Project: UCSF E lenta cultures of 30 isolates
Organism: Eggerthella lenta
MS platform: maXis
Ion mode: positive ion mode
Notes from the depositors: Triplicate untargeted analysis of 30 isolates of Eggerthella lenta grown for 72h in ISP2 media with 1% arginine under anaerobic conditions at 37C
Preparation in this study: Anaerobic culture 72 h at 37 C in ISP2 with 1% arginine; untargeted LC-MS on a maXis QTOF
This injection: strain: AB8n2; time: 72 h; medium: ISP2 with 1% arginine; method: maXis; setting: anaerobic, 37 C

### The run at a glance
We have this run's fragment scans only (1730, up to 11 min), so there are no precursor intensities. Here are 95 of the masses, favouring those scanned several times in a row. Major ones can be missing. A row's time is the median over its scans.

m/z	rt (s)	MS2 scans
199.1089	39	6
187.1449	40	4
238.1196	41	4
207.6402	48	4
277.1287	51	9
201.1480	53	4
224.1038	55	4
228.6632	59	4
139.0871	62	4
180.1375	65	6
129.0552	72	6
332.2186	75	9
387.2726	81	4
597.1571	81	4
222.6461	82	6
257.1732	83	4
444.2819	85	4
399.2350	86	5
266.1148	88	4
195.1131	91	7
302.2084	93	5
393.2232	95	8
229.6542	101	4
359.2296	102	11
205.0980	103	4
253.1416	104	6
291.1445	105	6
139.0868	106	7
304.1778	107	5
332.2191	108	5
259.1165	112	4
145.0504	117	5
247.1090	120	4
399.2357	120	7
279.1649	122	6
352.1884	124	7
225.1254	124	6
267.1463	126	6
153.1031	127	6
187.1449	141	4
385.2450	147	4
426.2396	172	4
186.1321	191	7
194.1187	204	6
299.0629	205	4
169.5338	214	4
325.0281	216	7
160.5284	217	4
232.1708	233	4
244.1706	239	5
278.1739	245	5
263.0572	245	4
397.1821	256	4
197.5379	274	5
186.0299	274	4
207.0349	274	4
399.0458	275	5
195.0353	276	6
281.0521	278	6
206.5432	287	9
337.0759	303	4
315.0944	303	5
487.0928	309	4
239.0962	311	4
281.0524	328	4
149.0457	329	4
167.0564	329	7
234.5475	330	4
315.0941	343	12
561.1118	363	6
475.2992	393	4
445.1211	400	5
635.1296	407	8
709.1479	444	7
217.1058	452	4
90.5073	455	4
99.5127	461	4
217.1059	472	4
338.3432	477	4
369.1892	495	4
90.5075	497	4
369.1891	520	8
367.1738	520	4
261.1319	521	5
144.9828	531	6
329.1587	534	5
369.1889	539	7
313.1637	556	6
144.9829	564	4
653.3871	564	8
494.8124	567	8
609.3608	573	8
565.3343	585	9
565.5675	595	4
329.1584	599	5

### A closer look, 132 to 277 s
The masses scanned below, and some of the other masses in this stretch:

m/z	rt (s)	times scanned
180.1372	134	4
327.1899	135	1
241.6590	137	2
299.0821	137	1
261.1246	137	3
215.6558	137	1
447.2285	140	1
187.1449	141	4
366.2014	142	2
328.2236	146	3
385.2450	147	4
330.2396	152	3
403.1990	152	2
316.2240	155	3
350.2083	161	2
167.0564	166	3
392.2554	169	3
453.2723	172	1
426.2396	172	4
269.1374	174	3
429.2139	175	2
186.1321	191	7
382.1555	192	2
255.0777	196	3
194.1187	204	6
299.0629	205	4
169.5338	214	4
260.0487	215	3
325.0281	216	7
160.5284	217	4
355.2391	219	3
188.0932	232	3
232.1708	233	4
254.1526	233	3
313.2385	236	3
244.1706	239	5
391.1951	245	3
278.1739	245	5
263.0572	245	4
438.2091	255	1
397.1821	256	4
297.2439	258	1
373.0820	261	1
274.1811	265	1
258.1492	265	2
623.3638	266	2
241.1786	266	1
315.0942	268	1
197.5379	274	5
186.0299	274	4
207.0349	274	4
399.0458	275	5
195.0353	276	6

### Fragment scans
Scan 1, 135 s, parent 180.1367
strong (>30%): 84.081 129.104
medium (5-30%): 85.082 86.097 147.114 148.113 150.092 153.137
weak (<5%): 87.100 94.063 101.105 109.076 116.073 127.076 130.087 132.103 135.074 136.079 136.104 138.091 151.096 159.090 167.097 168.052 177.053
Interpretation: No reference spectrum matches. No confident formula. By mass alone: 86.097 C5H12N+, 84.081 C5H10N+. Often a marker: 86.097 (leucine or isoleucine immonium), 84.081 (lysine or pipecolate immonium); isomers are possible.

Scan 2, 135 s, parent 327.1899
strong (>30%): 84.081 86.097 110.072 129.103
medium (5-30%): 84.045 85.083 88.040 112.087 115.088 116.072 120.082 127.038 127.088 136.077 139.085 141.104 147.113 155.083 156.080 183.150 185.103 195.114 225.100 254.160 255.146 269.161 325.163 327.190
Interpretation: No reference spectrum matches. No confident formula. By mass alone: 147.113 C6H15N2O2+, 129.103 C6H13N2O+, 127.088 C6H11N2O+, 120.082 C8H10N+, 115.088 C5H11N2O+, 88.040 C3H6NO2+, 86.097 C5H12N+, 84.081 C5H10N+, 84.045 C4H6NO+. Often a marker: 120.082 (phenylalanine immonium), 86.097 (leucine or isoleucine immonium), 84.081 (lysine or pipecolate immonium); isomers are possible.

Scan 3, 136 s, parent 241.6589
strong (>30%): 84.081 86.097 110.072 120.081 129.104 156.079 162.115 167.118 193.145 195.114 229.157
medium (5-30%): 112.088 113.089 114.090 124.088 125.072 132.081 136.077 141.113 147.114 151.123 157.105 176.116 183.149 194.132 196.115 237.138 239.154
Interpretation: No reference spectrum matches. No confident formula.

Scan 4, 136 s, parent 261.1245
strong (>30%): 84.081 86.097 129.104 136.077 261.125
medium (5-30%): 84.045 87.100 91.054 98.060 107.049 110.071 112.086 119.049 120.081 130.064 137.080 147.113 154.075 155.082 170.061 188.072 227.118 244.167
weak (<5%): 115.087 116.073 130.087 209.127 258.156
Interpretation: Tentatively cyclo(tyrosyl-prolyl), O=C1NC(Cc2ccc(O)cc2)C(=O)N2CCCC12 or a related isomer (C14H16N2O3, [M+H]+).
Fragment ions:
84.045: C4H6NO+
84.081: C5H10N+
86.097: C5H12N+
91.054: C7H7+
98.060: C5H8NO+
107.049: C7H7O+
115.087: C5H11N2O+
119.049: C8H7O+
120.081: C8H10N+
129.104: C6H13N2O+
130.064: C9H8N+
130.087: C6H12NO2+
136.077: C8H10NO+
154.075: C7H10N2O2+•
155.082: C7H11N2O2+
170.061: C11H8NO+ loss of C3H9NO2
188.072: C11H10NO2+ loss of C3H7NO
261.125: C14H17N2O3+ (precursor)

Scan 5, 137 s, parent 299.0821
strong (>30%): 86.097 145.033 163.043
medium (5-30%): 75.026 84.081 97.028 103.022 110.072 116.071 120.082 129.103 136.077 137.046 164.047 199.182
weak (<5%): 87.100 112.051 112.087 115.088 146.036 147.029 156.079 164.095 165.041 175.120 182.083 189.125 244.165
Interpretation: Comes out with scan 4, and the two masses fit one molecule, C14H16N2O3, as [M+H]+ there and [M+K]+ here. Without that clue: Likely 5'-Methylthioinosine, CSCC1OC(n2cnc3c(=O)[nH]cnc32)C(O)C1O (C11H14N4O4S, [M+H]+).
Chance of each structure for C11H14N4O4S [M+H]+:
5'-Methylthioinosine, CSCC1OC(n2cnc3c(=O)[nH]cnc32)C(O)C1O 75%
other 25%
Fragment ions:
75.026: C3H7S+
84.081: C5H10N+
86.097: C5H12N+
97.028: C5H5O2+
103.022: C4H7OS+
110.072: C5H8N3+
112.051: C4H6N3O+
116.071: C5H10NO2+
120.082: C8H10N+
136.077: C8H10NO+
137.046: C5H5N4O+
145.033: C6H9O2S+
163.043: C6H11O3S+
165.041: C6H5N4O2+

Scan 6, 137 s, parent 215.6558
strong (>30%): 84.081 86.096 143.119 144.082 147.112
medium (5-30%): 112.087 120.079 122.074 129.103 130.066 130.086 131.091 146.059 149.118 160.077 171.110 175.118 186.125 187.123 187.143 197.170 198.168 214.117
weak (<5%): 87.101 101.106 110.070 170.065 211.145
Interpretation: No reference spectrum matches. No confident formula.

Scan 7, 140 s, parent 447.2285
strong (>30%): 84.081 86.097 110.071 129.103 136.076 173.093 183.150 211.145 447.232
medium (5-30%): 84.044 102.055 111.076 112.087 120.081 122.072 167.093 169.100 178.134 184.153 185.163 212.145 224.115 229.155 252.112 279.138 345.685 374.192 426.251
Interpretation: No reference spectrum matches. No confident formula. By mass alone: 136.076 C8H10NO+, 120.081 C8H10N+, 102.055 C4H8NO2+, 86.097 C5H12N+, 84.081 C5H10N+, 84.044 C4H6NO+. Often a marker: 136.076 (tyrosine immonium), 120.081 (phenylalanine immonium), 86.097 (leucine or isoleucine immonium); isomers are possible.

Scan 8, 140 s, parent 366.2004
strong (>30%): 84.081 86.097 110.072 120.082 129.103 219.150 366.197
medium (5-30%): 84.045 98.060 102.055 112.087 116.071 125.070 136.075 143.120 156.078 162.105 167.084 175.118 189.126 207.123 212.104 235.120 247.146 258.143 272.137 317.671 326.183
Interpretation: Ion C18H28N3O5+, likely [M+H]+ of C18H27N3O5; structure open. A better scan would help confirm this.
Fragment ions:
84.045: C4H6NO+
84.081: C5H10N+
86.097: C5H12N+
98.060: C5H8NO+
102.055: C4H8NO2+
110.072: C5H8N3+
112.087: C5H10N3+
116.071: C5H10NO2+
120.082: C8H10N+
125.070: C6H9N2O+
129.103: C6H13N2O+
136.075: C8H10NO+
156.078: C6H10N3O2+
162.105: C11H14O+•
189.126: C11H15N3+•
207.123: C9H19O5+
219.150: C13H19N2O+
235.120: C13H17NO3+•

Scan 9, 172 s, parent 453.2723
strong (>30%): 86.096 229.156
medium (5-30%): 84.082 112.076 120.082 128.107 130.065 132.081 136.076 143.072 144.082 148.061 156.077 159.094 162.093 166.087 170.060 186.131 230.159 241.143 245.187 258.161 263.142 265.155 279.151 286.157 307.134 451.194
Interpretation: Ion C22H37N4O6+, likely [M+H]+ of C22H36N4O6; structure open.
Fragment ions:
84.082: C5H10N+
86.096: C5H12N+
112.076: C6H10NO+
120.082: C8H10N+
128.107: C7H14NO+
130.065: C9H8N+
132.081: C9H10N+
136.076: C8H10NO+
144.082: C10H10N+
148.061: C5H10NO4+
156.077: C6H10N3O2+
166.087: C9H12NO2+
170.060: C11H8NO+
229.156: C11H21N2O3+
241.143: C13H21O4+
245.187: C12H25N2O3+
258.161: C15H20N3O+
263.142: C19H19O+
265.155: C14H21N2O3+

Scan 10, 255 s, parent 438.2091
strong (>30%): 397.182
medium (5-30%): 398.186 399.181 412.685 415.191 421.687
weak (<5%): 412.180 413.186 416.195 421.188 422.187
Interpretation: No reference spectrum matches. Tentative formulas, best first: C29H28NO3+, score 0.11.

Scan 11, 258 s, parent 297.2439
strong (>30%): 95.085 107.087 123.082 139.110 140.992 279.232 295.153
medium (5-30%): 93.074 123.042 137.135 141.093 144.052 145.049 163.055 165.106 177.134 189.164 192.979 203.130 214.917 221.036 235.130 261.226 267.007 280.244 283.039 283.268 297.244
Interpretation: Composition C18H33O3+; not identified further. Some main peaks are unassigned, so the spectrum may be mixed.

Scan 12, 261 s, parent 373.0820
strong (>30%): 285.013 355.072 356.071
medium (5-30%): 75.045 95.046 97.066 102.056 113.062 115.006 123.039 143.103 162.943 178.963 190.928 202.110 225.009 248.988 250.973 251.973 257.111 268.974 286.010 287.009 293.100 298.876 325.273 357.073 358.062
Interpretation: Likely siloxane background ion. A better scan would help confirm this.

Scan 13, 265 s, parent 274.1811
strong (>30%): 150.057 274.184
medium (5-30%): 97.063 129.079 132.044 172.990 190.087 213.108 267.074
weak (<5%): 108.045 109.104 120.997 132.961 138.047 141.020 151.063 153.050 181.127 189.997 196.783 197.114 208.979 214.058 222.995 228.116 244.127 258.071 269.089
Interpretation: Best ion formula, uncertain: C17H24NO2+. Some main peaks are unassigned, so the spectrum may be mixed.

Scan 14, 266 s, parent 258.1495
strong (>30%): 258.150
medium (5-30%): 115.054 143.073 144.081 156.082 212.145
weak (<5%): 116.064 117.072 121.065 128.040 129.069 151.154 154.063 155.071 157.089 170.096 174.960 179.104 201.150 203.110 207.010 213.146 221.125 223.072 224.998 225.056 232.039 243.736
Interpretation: Ion C16H20NO2+, likely [M+H]+ of C16H19NO2; structure open.

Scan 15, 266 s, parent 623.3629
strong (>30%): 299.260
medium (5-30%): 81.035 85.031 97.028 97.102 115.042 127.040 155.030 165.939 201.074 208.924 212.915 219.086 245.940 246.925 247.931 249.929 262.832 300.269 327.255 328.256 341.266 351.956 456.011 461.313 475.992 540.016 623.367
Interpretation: Best ion formula, uncertain: C30H55O13+. A better scan would help confirm this.

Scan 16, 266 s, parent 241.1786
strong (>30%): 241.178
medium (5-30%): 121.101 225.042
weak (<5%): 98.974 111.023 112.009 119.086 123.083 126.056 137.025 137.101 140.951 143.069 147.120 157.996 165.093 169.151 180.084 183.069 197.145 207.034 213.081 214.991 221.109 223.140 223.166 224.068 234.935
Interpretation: Best ion formula, uncertain: C12H26NaO3+. A better scan would help confirm this.

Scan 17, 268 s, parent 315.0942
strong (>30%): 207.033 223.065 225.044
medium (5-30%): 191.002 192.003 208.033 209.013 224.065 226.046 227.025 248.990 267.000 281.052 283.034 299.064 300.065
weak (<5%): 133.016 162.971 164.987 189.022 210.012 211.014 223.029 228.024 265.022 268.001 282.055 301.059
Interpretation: Likely siloxane background ion.

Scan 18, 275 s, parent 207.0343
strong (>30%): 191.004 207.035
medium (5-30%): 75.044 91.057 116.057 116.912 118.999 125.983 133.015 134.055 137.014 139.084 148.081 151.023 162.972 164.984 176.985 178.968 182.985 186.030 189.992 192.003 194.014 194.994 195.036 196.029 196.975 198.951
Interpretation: Best ion formula, uncertain: C13H4FN2+. May be an in-source fragment.

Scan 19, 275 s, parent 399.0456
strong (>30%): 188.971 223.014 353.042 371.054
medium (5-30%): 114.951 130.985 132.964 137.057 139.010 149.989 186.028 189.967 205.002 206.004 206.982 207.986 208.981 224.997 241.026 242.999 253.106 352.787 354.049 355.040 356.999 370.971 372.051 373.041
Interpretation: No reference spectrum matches. Tentative formulas, best first: C19H15N2O4S2+, score 0.08. Losses from the precursor: CH2O2 to 353.042, C6H8O6 to 223.014.

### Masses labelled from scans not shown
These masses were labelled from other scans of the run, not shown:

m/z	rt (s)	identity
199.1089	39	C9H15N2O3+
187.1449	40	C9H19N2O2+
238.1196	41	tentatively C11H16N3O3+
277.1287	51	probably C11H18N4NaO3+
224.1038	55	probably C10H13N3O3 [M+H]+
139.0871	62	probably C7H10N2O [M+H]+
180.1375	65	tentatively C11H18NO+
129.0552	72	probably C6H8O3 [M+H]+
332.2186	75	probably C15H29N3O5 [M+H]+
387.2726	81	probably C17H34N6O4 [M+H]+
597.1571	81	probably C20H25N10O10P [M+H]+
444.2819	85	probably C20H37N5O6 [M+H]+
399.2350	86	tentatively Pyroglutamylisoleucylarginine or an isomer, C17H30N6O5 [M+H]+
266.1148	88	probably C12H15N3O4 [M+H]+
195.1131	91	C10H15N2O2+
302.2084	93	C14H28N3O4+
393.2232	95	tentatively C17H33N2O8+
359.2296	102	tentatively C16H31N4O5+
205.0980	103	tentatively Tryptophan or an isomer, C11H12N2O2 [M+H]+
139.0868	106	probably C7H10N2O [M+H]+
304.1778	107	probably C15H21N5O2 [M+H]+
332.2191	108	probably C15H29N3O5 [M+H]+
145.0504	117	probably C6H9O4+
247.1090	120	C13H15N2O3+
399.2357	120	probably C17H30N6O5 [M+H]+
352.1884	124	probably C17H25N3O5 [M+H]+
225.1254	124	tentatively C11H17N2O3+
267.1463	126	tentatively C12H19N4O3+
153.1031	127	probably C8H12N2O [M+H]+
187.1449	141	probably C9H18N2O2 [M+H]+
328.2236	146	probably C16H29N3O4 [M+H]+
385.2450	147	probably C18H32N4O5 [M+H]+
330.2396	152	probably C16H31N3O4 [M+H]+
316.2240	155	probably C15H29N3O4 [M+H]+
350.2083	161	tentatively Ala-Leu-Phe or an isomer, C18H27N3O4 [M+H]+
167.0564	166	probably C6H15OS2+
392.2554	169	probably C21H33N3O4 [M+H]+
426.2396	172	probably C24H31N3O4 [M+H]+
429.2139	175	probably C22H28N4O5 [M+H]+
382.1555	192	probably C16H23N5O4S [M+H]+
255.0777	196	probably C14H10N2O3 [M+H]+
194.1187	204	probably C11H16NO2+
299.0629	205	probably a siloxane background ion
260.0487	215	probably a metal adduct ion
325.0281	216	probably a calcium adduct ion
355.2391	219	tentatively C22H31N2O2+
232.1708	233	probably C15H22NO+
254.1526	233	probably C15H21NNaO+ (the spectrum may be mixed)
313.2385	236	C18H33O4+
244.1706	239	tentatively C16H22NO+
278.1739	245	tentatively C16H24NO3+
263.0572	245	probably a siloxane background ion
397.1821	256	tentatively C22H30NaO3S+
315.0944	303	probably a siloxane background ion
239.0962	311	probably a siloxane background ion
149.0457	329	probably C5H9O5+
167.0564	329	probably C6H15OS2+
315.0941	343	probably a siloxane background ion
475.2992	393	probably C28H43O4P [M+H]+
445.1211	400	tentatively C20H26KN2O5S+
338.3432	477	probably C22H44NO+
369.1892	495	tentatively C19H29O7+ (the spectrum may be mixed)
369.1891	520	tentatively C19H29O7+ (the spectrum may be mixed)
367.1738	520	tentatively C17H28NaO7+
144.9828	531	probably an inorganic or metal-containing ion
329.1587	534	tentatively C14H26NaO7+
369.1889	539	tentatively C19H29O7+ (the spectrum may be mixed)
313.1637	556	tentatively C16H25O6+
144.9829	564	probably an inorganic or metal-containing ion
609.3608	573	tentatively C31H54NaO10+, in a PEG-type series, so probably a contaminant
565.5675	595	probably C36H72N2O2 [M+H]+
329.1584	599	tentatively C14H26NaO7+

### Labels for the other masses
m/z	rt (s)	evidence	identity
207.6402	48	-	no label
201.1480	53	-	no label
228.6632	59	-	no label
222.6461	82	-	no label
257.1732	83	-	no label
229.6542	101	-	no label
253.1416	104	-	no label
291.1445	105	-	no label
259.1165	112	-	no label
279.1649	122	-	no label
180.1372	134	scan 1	no label
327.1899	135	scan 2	no label
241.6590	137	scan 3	no label
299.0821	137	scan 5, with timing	likely 5'-Methylthioinosine, C11H14N4O4S [M+H]+, though it may just be [M+K]+ of the molecule that gives 261.1246 (tentatively cyclo(tyrosyl-prolyl) or an isomer)
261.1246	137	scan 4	tentatively cyclo(tyrosyl-prolyl) or an isomer, C14H16N2O3 [M+H]+
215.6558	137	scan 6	no label
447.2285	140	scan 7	no label
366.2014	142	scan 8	probably C18H27N3O5 [M+H]+
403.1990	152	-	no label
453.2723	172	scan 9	probably C22H36N4O6 [M+H]+
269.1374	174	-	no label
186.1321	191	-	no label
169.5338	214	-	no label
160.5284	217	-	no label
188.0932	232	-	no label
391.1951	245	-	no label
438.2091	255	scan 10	no label
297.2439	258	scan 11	probably C18H33O3+ (the spectrum may be mixed)
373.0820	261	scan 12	probably a siloxane background ion
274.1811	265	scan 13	tentatively C17H24NO2+ (the spectrum may be mixed)
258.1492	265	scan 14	probably C16H19NO2 [M+H]+
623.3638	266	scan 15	tentatively C30H55O13+
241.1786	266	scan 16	tentatively C12H26NaO3+
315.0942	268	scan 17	probably a siloxane background ion
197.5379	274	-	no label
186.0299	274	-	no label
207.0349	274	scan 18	tentatively C13H4FN2+
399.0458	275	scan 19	no label
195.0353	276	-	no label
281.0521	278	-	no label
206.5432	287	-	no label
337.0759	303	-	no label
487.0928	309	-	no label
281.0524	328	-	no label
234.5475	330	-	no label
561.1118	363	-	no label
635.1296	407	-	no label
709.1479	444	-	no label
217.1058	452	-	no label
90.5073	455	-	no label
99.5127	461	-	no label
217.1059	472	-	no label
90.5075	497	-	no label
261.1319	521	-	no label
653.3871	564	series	probably a PEG-type polymer or detergent, in a series 44.026 Da apart in neutral mass
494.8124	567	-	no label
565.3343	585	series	probably a PEG-type polymer or detergent, in a series 44.026 Da apart in neutral mass